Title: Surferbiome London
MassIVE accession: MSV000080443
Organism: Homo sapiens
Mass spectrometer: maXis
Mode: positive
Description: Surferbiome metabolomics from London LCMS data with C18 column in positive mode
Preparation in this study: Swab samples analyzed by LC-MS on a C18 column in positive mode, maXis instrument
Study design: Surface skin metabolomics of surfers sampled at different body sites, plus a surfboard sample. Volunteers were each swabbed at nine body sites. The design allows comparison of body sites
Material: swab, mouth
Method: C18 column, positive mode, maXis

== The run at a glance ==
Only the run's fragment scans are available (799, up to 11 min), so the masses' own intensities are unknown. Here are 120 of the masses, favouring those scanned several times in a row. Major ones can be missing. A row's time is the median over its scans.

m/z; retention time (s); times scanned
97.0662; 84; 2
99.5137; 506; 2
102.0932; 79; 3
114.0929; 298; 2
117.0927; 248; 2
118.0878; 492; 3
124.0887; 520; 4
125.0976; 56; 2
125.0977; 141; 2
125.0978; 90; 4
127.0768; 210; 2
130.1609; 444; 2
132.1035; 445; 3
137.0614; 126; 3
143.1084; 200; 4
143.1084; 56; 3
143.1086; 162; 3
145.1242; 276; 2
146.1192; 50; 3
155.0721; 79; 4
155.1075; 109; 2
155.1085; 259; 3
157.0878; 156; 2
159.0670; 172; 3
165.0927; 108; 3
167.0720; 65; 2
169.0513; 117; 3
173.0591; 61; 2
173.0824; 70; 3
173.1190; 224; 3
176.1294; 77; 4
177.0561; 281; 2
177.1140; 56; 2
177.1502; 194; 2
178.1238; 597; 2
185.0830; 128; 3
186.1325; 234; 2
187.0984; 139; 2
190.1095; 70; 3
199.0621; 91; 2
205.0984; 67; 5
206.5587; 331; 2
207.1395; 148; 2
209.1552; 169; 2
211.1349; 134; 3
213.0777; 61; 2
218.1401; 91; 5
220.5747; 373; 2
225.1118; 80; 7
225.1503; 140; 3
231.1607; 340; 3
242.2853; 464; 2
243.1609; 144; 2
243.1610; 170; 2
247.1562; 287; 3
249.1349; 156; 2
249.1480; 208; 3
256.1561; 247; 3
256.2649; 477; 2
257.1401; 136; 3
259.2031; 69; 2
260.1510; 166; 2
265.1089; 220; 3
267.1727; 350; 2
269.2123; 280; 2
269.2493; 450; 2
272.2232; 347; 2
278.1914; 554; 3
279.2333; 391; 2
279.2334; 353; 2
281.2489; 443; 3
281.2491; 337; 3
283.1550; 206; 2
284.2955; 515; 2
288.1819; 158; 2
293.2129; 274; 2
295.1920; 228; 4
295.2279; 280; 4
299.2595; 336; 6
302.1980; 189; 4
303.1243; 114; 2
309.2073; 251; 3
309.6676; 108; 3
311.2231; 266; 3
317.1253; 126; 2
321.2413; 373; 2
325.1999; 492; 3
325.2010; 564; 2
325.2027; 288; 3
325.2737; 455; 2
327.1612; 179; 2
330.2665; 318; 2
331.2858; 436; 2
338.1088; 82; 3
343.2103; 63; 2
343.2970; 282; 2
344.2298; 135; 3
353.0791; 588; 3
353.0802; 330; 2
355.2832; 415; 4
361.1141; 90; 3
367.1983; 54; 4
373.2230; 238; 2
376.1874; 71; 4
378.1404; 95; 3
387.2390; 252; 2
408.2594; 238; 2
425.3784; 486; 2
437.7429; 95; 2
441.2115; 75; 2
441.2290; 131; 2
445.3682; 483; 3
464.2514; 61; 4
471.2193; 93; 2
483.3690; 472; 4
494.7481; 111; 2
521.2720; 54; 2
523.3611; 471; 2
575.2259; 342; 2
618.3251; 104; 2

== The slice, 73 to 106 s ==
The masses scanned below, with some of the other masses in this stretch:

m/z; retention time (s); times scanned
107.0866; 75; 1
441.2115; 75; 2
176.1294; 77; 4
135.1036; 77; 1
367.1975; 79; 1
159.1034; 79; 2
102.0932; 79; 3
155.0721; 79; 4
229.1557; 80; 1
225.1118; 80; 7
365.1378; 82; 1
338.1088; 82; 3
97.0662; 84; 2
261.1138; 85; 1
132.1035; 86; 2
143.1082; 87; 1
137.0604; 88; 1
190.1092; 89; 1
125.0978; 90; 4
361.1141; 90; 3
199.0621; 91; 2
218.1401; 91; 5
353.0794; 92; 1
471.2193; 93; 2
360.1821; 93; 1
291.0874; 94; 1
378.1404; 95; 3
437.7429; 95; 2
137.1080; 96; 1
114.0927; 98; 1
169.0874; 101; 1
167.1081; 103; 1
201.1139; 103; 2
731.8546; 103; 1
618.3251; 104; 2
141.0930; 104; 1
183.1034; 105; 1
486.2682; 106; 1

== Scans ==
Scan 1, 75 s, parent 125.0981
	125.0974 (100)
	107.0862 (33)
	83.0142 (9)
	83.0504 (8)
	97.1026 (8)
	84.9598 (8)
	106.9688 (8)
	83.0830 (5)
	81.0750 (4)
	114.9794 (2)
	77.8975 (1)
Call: Precursor loses H2O to 107.0862, CO to 97.1026, C3H6 to 83.0504.

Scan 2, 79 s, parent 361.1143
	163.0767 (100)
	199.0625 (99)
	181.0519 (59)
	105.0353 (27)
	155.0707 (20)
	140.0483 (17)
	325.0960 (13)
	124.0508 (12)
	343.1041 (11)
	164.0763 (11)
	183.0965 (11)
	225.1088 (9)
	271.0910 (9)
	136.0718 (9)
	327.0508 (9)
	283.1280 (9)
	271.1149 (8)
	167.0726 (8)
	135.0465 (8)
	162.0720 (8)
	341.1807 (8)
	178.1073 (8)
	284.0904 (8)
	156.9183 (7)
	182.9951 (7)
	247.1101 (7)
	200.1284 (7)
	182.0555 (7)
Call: Tentative composition C15H21O10+. This scan alone may not settle the call. Much of the strong signal is not assigned to this ion.

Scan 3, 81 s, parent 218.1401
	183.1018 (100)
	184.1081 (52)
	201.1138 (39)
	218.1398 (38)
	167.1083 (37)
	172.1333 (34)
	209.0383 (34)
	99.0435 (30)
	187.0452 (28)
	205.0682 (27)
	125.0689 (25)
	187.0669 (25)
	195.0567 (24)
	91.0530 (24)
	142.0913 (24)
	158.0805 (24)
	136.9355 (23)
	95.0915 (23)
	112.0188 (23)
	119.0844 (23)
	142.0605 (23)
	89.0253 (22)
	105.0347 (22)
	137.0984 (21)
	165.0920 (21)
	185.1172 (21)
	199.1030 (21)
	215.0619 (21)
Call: Tentative composition C10H20NO4+. This scan alone may not settle the call.

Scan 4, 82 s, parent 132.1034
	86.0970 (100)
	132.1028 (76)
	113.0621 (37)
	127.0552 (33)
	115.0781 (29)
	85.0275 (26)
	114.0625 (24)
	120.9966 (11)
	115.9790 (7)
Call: Precursor loses CH2O2 to 86.0970. Fragments with one fitting formula: 86.0970 C5H12N+.

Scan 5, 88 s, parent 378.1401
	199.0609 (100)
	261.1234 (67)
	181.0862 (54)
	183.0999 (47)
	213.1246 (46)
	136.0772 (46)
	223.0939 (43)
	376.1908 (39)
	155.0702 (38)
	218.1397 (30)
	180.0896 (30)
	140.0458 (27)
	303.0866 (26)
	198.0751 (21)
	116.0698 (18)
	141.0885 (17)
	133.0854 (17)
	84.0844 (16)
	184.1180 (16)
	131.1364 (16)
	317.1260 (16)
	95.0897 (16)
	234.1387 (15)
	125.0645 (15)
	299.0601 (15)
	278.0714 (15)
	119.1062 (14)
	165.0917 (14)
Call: Tentative composition C15H24NO10+. This ion alone may not settle the call.

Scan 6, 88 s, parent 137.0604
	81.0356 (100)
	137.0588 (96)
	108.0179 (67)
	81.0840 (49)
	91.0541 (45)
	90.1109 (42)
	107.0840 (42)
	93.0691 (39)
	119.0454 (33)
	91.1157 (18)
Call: Likely formula C8H8O2 ([M+H]+, ion C8H9O2+).

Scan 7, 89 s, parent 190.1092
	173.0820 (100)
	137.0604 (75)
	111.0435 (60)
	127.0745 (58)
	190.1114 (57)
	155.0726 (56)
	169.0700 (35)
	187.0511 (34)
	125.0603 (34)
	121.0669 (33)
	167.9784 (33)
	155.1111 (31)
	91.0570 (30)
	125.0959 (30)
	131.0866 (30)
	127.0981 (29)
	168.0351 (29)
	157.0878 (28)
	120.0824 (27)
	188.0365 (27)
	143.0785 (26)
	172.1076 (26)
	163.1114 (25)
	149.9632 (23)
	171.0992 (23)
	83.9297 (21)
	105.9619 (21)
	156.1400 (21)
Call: Precursor loses NH3 to 173.0820. Fragments with one fitting formula: 125.0959 C8H13O+.

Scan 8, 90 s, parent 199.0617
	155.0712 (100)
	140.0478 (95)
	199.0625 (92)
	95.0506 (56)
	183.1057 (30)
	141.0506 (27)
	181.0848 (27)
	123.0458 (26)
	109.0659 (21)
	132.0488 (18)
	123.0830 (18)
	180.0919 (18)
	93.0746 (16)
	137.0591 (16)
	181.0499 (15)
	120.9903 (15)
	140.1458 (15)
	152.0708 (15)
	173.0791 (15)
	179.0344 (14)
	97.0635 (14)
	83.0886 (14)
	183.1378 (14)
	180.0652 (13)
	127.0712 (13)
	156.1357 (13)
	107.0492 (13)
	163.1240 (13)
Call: Precursor loses H2O to 181.0499, CO2 to 155.0712. Fragments with one fitting formula: 107.0492 C7H7O+.

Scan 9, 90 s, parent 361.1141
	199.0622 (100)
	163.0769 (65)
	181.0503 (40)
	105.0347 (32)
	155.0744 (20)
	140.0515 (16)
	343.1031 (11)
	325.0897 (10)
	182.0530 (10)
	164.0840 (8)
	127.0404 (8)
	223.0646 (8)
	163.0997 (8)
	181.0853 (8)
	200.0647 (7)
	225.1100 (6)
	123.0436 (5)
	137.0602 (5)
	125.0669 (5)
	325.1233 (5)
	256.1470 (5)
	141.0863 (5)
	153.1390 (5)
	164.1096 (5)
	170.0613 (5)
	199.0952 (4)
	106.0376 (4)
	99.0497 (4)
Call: Ion formula C15H21O10+; adduct and structure open.

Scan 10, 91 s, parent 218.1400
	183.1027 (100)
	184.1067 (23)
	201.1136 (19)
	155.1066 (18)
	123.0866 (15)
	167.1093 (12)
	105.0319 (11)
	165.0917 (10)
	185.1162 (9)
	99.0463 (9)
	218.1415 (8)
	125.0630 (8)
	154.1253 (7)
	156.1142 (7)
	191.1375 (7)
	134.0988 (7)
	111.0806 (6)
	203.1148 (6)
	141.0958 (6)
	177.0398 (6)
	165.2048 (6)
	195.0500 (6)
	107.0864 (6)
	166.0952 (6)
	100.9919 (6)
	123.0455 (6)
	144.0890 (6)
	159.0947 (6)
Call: Tentative composition C10H20NO4+.

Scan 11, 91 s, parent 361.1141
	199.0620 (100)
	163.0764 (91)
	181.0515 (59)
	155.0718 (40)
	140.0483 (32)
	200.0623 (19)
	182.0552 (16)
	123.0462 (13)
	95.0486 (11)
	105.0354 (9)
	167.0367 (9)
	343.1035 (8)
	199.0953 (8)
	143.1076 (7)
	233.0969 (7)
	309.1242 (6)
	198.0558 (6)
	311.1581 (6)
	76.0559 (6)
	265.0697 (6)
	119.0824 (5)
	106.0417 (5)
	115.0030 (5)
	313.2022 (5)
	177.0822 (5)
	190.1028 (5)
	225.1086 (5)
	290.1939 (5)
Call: Ion formula C15H21O10+; adduct and structure open.

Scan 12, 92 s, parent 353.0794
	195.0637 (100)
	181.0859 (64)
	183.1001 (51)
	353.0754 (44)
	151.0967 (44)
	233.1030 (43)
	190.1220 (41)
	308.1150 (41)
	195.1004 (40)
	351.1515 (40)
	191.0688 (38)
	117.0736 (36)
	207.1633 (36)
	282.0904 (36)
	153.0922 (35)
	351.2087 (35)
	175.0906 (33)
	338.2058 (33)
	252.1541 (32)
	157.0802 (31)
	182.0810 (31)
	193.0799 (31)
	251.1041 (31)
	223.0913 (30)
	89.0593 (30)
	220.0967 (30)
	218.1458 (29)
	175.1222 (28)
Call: Fragments with one fitting formula: 89.0593 C4H9O2+.

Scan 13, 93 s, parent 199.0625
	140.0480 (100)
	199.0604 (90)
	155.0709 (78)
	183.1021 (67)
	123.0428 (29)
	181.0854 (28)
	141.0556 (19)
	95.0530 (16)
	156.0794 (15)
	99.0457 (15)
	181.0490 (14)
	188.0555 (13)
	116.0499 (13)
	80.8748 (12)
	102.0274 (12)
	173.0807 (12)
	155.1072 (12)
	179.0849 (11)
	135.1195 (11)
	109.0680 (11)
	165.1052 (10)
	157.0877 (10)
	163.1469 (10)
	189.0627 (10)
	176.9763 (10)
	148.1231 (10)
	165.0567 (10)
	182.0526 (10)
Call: Precursor loses CO2 to 155.0709. Fragments with one fitting formula: 116.0499 C8H6N+.

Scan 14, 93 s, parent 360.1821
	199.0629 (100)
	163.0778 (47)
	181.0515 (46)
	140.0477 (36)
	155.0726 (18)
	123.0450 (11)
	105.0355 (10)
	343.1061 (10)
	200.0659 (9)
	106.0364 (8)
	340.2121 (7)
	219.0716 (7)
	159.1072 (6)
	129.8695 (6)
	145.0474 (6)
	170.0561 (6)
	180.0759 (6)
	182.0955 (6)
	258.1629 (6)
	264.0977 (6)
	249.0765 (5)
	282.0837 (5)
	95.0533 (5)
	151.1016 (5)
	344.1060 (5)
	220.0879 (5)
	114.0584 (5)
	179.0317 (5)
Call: Tentative composition C20H26NO5+.
Fragment ions:
155.0726 = C11H9N+•
181.0515 = C12H7NO+•
182.0955 = C13H12N+
199.0629 = C12H9NO2+•

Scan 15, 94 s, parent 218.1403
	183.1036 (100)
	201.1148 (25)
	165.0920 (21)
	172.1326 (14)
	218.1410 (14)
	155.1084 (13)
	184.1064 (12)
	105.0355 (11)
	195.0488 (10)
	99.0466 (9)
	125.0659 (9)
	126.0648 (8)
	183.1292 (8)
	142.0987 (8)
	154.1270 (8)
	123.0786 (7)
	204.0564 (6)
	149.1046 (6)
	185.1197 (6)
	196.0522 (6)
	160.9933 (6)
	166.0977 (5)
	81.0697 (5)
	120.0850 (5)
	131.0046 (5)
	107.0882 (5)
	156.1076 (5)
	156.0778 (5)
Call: Ion formula C10H20NO4+; adduct and structure open. This scan alone may not settle the call.

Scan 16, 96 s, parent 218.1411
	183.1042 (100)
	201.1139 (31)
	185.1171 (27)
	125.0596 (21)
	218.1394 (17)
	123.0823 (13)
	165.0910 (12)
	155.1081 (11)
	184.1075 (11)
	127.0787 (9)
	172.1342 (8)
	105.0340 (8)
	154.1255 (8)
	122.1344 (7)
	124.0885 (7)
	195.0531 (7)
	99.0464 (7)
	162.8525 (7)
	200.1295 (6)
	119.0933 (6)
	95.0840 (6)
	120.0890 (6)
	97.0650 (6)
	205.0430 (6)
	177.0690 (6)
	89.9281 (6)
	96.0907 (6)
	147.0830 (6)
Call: Precursor loses NH3 to 201.1139.

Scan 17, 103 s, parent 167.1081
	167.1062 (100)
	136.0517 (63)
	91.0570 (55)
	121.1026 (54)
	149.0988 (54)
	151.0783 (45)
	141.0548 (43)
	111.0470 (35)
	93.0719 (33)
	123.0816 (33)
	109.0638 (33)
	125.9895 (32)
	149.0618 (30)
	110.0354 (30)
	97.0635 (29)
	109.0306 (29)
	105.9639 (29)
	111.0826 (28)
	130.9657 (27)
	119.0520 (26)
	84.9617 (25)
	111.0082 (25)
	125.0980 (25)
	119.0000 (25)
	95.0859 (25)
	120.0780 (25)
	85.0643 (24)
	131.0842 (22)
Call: Precursor loses C2H2O to 125.0980, CH2O2 to 121.1026. Fragments with one fitting formula: 95.0859 C7H11+.

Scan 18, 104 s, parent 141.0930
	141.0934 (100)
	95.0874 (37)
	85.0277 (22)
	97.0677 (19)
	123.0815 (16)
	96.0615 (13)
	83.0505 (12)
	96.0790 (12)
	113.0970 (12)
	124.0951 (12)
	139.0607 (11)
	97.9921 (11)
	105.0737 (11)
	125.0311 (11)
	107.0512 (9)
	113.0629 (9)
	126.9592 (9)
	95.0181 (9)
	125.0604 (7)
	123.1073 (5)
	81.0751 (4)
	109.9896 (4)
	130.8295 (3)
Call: Precursor loses H2O to 123.0815, CO to 113.0970, CH2O2 to 95.0874.

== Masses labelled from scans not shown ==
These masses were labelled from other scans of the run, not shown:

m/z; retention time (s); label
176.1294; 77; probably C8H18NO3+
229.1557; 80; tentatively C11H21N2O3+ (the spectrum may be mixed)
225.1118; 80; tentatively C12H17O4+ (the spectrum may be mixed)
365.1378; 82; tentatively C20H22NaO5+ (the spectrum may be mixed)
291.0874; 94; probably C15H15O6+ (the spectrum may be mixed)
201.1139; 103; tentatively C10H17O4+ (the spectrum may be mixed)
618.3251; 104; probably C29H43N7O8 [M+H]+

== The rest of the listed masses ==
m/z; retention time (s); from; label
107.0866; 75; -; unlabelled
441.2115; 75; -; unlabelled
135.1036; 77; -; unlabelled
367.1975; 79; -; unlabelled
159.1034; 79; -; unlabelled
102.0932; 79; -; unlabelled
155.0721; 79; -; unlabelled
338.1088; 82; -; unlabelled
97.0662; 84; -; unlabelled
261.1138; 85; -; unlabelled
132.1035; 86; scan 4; unlabelled
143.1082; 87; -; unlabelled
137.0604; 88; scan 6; probably C8H8O2 [M+H]+
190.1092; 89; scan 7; unlabelled
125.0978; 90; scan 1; unlabelled
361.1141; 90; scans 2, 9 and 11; tentatively C15H21O10+ (the spectrum may be mixed)
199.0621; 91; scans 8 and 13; unlabelled
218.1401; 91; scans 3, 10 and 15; tentatively C10H20NO4+
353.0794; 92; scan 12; unlabelled
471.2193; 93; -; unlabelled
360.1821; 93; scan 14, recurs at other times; tentatively C20H26NO5+ (perhaps background, or a peak's tail)
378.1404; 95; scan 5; tentatively C15H24NO10+
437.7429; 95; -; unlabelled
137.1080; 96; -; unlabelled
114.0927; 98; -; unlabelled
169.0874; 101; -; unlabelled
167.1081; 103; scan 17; unlabelled
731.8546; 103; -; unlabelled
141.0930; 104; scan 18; unlabelled
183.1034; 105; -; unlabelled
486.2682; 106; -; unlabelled